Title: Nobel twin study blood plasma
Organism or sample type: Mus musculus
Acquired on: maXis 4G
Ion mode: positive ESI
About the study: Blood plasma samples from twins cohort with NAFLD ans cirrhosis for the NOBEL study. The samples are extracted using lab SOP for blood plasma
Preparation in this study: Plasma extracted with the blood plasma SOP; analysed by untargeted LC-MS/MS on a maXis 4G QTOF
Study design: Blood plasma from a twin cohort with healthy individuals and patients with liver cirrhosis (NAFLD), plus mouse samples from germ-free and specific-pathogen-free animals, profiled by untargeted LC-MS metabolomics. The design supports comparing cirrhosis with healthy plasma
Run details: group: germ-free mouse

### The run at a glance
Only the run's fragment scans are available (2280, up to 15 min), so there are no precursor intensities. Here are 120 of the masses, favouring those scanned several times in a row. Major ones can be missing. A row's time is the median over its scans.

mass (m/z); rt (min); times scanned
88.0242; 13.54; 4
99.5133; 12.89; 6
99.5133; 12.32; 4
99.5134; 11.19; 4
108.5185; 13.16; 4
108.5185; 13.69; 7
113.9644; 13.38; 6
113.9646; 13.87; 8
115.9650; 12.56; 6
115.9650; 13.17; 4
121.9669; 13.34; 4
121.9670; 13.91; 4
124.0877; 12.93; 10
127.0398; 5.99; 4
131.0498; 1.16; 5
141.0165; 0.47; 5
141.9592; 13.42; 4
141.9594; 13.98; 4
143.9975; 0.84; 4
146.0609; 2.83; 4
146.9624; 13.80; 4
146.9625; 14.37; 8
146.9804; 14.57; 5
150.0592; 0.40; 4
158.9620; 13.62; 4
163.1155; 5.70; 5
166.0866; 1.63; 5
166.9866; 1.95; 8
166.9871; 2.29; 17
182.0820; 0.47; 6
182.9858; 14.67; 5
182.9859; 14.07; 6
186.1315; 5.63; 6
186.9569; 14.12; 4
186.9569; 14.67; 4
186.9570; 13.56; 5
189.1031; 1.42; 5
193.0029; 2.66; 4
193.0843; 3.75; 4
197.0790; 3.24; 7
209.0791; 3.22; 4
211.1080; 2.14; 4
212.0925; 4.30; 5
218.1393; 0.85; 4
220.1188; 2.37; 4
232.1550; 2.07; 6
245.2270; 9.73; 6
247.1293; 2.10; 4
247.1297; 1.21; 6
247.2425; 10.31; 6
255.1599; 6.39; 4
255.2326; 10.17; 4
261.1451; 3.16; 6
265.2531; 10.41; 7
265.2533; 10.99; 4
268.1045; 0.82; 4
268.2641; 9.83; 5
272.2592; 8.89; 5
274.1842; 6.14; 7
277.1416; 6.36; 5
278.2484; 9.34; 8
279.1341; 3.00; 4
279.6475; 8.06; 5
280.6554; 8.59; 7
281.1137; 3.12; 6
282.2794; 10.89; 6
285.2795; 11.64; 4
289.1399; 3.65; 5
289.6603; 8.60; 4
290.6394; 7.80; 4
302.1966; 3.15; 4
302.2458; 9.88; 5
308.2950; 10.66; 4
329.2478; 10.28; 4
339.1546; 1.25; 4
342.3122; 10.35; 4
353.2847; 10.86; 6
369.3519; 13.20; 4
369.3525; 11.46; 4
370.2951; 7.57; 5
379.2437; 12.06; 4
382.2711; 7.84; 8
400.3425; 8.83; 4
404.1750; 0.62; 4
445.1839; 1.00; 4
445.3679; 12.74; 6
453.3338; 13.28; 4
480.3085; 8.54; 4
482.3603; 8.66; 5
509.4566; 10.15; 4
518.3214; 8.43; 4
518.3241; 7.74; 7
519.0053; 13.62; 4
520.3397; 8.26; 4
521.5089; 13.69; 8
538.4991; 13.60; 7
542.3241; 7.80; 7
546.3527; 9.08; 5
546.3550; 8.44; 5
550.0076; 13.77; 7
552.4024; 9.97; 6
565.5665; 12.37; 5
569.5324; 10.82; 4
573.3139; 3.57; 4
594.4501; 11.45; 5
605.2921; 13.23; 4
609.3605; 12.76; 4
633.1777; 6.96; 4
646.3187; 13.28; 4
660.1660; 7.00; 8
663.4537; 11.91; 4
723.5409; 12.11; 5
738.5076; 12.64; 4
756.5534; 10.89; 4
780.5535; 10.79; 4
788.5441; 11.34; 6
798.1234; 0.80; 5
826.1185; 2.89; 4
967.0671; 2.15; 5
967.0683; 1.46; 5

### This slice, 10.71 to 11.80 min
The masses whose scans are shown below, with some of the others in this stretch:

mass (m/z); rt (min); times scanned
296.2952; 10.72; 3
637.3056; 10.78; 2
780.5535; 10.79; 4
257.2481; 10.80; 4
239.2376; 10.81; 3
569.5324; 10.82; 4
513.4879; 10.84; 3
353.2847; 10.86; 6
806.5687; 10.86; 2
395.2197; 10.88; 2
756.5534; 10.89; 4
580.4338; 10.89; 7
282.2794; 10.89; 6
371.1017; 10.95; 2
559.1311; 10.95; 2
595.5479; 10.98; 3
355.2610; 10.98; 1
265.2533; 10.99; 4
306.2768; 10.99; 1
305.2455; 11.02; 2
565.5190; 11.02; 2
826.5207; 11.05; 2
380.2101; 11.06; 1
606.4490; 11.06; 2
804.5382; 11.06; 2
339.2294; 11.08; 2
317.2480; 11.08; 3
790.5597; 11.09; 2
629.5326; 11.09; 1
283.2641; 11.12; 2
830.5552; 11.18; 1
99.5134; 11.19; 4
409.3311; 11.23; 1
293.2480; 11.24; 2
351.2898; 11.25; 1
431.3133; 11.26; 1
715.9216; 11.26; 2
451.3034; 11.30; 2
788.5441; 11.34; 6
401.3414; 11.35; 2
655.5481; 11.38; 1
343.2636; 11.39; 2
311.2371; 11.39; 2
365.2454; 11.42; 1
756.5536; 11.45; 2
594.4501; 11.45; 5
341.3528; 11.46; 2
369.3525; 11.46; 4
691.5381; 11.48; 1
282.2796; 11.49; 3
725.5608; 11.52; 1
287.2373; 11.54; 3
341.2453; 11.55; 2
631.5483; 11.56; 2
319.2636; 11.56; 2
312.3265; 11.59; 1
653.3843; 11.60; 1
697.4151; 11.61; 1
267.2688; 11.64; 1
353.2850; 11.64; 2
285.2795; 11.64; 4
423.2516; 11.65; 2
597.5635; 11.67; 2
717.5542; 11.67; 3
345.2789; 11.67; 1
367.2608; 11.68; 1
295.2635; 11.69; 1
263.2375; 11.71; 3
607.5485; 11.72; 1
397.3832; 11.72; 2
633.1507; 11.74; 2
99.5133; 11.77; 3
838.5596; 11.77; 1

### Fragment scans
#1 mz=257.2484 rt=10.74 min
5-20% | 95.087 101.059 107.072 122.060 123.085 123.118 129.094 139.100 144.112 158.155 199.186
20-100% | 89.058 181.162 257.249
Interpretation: Best ion formula, uncertain: C16H33O2+. A better scan would help confirm this. Some main peaks are unassigned, so the spectrum may be mixed.

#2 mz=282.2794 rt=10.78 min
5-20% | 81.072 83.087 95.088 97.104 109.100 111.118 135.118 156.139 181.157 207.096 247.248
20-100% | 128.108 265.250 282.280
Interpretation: Probably FA 18:1 amide, C18H35NO, as [M+H]+.

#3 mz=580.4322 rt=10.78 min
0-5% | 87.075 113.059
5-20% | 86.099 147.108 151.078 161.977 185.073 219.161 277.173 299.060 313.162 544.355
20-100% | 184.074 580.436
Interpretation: A weak lead: PC O-22:0, C30H62NO7P, [M+H]+.
Peak formulas, by exact mass:
m/z 184.074 C5H15NO4P+
m/z 219.161 C11H23O4+
m/z 580.436 precursor

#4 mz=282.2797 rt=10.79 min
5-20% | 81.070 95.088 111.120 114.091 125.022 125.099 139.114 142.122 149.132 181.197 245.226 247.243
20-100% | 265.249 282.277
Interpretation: Neutral losses: H2O + NH3 to 247.243. By mass alone: 81.070 C6H9+.

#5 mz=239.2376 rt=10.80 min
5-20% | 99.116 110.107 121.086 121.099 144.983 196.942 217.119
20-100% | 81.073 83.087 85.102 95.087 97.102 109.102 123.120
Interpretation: C16H31O+; most likely C16H30O as [M+H]+. No structure assigned. A better scan would help confirm this.
Peak formulas, by exact mass:
m/z 83.087 C6H11+ loss of C10H20O
m/z 85.102 C6H13+ loss of C10H18O
m/z 95.087 C7H11+ loss of C9H20O
m/z 97.102 C7H13+ loss of C9H18O
m/z 109.102 C8H13+ loss of C8H18O

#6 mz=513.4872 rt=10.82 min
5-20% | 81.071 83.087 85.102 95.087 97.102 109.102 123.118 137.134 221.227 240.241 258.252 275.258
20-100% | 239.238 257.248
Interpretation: Ion formula C32H65O4+; adduct and structure open. Likely class: Fatty Acyls.
Peak formulas, by exact mass:
m/z 81.071 C6H9+
m/z 83.087 C6H11+
m/z 85.102 C6H13+
m/z 95.087 C7H11+
m/z 97.102 C7H13+
m/z 109.102 C8H13+
m/z 123.118 C9H15+
m/z 137.134 C10H17+
m/z 221.227 C16H29+
m/z 239.238 C16H31O+
m/z 257.248 C16H33O2+

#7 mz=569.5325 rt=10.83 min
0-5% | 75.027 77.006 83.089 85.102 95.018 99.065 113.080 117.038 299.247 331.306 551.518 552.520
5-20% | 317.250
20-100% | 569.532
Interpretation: By mass alone: 85.102 C6H13+.

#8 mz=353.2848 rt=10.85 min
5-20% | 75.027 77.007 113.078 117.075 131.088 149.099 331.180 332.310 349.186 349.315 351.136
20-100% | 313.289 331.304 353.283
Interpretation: No annotation.

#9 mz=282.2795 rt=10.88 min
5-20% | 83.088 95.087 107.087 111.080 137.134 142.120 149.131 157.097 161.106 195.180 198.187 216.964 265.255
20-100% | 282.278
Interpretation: Neutral losses: NH3 to 265.255. By mass alone: 95.087 C7H11+.

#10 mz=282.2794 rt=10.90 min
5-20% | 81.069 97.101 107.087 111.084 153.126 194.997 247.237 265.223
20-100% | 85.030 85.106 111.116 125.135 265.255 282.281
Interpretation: A weak lead: FA 18:1 amide, C18H35NO, [M+H]+.

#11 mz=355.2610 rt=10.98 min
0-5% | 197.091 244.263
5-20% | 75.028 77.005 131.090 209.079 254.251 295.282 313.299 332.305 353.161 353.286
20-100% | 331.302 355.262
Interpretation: Best ion formula, uncertain: C17H40O5P+. Possibly formed in the source.

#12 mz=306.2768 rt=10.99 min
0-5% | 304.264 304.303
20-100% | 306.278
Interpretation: Best ion formula, uncertain: C18H37NNaO+. This ion alone may not settle the call.

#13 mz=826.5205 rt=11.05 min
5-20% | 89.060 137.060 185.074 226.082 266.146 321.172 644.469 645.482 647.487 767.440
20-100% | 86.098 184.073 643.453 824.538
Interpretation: Ion formula C42H78NNaO11P+; adduct and structure open. Likely class: Glycerophospholipids. A better scan would help confirm this.
Peak formulas, by exact mass:
m/z 86.098 C5H12N+
m/z 137.060 C8H9O2+
m/z 321.172 C18H25O5+
m/z 643.453 C39H64O5P+

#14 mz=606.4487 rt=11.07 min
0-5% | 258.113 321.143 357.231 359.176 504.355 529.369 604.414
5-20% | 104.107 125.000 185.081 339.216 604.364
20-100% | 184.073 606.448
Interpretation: Fragments are those of a lysophosphatidylcholine. Mass fits LPC 24:1, C32H64NO7P, as [M+H]+.
Peak formulas, by exact mass:
m/z 104.107 C5H14NO+
m/z 125.000 C2H6O4P+
m/z 185.081 C9H13O4+
m/z 529.369 C29H54O6P+
m/z 606.448 precursor

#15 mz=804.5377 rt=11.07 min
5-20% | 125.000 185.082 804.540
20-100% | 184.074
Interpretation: C42H79NO11P+; most likely C42H78NO11P as [M+H]+. No structure assigned. Likely class: Glycerophospholipids. This ion alone may not settle the call.
Peak formulas, by exact mass:
m/z 125.000 C2H6O4P+
m/z 184.074 C5H15NO4P+
m/z 185.082 C9H13O4+
m/z 804.540 precursor

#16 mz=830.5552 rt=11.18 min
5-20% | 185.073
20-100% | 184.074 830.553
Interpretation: Best ion formula, uncertain: C44H81NO11P+. Likely class: Glycerophospholipids.
Peak formulas, by exact mass:
m/z 184.074 C5H15NO4P+
m/z 830.553 precursor

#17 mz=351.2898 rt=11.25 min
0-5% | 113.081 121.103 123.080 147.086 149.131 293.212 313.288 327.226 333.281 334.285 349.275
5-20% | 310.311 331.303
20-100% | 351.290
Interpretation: Best ion formula, uncertain: C22H39O3+. A better scan would help confirm this.

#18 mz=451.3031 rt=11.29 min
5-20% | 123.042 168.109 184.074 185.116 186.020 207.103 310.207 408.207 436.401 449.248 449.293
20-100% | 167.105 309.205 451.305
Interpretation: Best ion formula, uncertain: C24H44NaO6+.
Peak formulas, by exact mass:
m/z 123.042 C5H8NaO2+
m/z 167.105 C8H16NaO2+
m/z 185.116 C8H18NaO3+
m/z 207.103 C12H15O3+
m/z 309.205 C16H30NaO4+ loss of C8H14O2
m/z 451.305 precursor
Candidates for C24H44O6 [M+Na]+, with the chance of each:
10% Triheptanoin, CCCCCCC(=O)OCC(COC(=O)CCCCCC)OC(=O)CCCCCC
7% Stearolac, CCCCCCCCCCCCCCCCCC(=O)OC(C)C(=O)OC(C)C(=O)O
4% Sorbitan monooleate, CCCCCCCCC=CCCCCCCCC(=O)OCC(O)C1OCC(O)C1O
79% none of these

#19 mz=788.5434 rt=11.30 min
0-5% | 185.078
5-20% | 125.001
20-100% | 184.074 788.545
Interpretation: Probably PS 36:2, C42H78NO10P, as [M+H]+.
Peak formulas, by exact mass:
m/z 125.001 C2H6O4P+
m/z 184.074 C5H15NO4P+
m/z 788.545 precursor

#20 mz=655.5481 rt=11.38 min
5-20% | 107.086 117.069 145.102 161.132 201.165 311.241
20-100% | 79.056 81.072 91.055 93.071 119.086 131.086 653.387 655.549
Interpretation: By mass alone: 145.102 C11H13+, 131.086 C10H11+, 119.086 C9H11+, 107.086 C8H11+, 91.055 C7H7+. Often a marker: 91.055 (benzyl or tropylium); isomers are possible.

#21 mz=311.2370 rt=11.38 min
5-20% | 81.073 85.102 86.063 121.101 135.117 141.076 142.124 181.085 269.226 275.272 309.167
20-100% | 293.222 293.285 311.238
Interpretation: Best ion formula, uncertain: C22H31O+. Possibly formed in the source.

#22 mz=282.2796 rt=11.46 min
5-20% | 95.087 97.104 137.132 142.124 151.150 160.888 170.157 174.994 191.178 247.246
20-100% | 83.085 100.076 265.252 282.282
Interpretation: Ion formula C18H36NO+; adduct and structure open.

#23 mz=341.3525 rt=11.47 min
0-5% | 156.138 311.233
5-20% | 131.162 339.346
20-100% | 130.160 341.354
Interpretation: Best ion formula, uncertain: C21H45N2O+.
Peak formulas, by exact mass:
m/z 130.160 C8H20N+
m/z 156.138 C9H18NO+ loss of C12H27N
m/z 341.354 precursor

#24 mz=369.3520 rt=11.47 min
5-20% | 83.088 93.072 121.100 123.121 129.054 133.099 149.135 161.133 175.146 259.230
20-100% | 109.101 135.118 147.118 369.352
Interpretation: Ion formula C27H45+; adduct and structure open.

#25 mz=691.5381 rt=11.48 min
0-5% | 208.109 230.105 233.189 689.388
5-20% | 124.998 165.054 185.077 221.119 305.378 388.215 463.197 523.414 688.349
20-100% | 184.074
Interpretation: Probably SM 32:1;O3, C37H75N2O7P, as [M+H]+.
Peak formulas, by exact mass:
m/z 124.998 C4HN2O3+
m/z 184.074 C5H15NO4P+
m/z 221.119 C13H17O3+
m/z 523.414 C28H60O6P+ loss of C9H16N2O

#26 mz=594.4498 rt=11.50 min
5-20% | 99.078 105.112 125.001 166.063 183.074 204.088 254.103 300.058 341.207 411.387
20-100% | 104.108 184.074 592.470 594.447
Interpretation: LPC 23:0, C31H64NO7P, [M+H]+; lysophosphatidylcholine by its class-specific fragments.
Peak formulas, by exact mass:
m/z 104.108 C5H14NO+
m/z 125.001 C2H6O4P+
m/z 166.063 C5H13NO3P+
m/z 184.074 C5H15NO4P+
m/z 594.447 precursor

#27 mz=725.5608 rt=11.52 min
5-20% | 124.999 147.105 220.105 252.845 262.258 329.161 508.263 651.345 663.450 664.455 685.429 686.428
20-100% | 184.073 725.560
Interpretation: Best ion formula, uncertain: C41H78N2O6P+.

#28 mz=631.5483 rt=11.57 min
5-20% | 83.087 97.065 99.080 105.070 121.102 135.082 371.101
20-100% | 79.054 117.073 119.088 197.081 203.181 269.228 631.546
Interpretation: By mass alone: 121.102 C9H13+, 105.070 C8H9+, 79.054 C6H7+.

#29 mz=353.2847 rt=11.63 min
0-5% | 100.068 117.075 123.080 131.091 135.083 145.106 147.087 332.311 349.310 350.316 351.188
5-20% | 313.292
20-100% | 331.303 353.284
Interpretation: No confident match or formula.

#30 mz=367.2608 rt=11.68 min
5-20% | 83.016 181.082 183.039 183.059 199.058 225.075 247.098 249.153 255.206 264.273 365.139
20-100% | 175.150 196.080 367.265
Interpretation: Ion formula C23H36NaO2+; adduct and structure open. This ion alone may not settle the call. Some main peaks are unassigned, so the spectrum may be mixed.

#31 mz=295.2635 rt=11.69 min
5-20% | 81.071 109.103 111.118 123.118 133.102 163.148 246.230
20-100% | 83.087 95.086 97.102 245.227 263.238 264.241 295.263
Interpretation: Ion formula C19H35O2+; adduct and structure open. Likely class: Fatty Acyls.
Peak formulas, by exact mass:
m/z 81.071 C6H9+
m/z 83.087 C6H11+
m/z 95.086 C7H11+
m/z 97.102 C7H13+ loss of C12H22O2
m/z 109.103 C8H13+ loss of C11H22O2
m/z 111.118 C8H15+ loss of C11H20O2
m/z 123.118 C9H15+ loss of C10H20O2
m/z 133.102 C10H13+
m/z 163.148 C12H19+ loss of C7H16O2
m/z 245.227 C18H29+
m/z 263.238 C18H31O+ loss of CH4O
m/z 295.263 precursor

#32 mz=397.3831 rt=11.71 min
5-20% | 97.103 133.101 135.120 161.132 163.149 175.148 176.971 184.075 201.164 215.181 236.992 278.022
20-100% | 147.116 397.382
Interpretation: By mass alone: 163.149 C12H19+, 133.101 C10H13+.

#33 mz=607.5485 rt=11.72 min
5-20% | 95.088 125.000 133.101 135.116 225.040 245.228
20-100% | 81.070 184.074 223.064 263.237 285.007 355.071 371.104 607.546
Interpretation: By mass alone: 81.070 C6H9+.

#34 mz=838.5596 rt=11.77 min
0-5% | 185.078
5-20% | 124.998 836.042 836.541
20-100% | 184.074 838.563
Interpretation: C46H81NO10P+; most likely C46H80NO10P as [M+H]+. No structure assigned. Likely class: Glycerophospholipids.
Peak formulas, by exact mass:
m/z 184.074 C5H15NO4P+
m/z 838.563 precursor

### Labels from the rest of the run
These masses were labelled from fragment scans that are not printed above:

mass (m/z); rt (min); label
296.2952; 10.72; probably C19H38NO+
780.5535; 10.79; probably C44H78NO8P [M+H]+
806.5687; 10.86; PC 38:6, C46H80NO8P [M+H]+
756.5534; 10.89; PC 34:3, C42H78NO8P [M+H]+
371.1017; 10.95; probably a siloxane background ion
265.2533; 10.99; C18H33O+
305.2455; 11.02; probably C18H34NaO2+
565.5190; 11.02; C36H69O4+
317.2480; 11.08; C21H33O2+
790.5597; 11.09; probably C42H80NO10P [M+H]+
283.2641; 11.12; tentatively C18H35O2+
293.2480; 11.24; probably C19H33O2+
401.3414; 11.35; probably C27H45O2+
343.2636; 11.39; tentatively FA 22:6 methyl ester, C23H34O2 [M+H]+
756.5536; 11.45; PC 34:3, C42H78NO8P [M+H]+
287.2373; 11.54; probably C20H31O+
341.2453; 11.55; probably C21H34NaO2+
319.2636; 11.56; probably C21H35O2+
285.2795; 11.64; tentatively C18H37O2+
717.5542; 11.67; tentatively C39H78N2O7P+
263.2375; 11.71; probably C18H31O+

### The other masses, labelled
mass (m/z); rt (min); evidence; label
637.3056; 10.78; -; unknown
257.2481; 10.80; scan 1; tentatively C16H33O2+ (the spectrum may be mixed)
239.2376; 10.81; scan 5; probably C16H30O [M+H]+
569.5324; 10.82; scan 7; unknown
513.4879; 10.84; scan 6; C32H65O4+
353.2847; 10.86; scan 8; unknown
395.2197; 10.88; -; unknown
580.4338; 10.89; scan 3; tentatively PC O-22:0, C30H62NO7P [M+H]+
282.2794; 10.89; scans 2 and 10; likely FA 18:1 amide, C18H35NO [M+H]+, usually a lab contaminant
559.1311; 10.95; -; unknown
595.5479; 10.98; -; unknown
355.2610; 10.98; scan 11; tentatively C17H40O5P+
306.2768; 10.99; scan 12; tentatively C18H37NNaO+
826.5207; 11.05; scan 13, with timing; probably [M+Na]+ of the molecule that gives 804.5382 (C42H78NO11P)
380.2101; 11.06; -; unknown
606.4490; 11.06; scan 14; LPC 24:1, C32H64NO7P [M+H]+
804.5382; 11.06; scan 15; probably C42H78NO11P [M+H]+
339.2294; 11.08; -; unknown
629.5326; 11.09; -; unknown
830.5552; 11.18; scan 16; tentatively C44H81NO11P+
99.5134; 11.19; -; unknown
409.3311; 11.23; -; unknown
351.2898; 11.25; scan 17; tentatively C22H39O3+
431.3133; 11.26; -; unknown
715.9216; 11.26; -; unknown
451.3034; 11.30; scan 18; tentatively C24H44NaO6+
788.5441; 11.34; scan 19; likely PS 36:2, C42H78NO10P [M+H]+
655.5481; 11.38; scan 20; unknown
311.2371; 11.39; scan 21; tentatively C22H31O+
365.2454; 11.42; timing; probably [M+Na]+ of the molecule that gives 343.2636 (tentatively FA 22:6 methyl ester)
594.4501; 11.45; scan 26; LPC 23:0, C31H64NO7P [M+H]+
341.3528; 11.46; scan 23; tentatively C21H45N2O+
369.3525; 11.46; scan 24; probably C27H45+
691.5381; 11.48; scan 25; likely SM 32:1;O3, C37H75N2O7P [M+H]+
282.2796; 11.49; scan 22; probably C18H36NO+
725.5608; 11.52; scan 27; tentatively C41H78N2O6P+
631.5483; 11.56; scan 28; unknown
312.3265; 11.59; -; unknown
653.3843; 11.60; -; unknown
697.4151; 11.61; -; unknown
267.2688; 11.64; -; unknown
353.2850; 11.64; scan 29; unknown
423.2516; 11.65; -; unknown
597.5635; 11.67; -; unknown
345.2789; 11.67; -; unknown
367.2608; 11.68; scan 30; probably C23H36NaO2+ (the spectrum may be mixed)
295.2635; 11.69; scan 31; C19H35O2+
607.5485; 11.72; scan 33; unknown
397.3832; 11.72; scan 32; unknown
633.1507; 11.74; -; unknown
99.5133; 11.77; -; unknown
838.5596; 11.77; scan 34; probably C46H80NO10P [M+H]+

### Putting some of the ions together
- At 11.06 min, 2 masses probably come from one molecule, C42H78NO11P: 804.5382 [M+H]+ and 826.5207 [M+Na]+.
- At 11.39 min, 2 masses probably come from one molecule, tentatively FA 22:6 methyl ester (C23H34O2): 343.2636 [M+H]+ and 365.2454 [M+Na]+.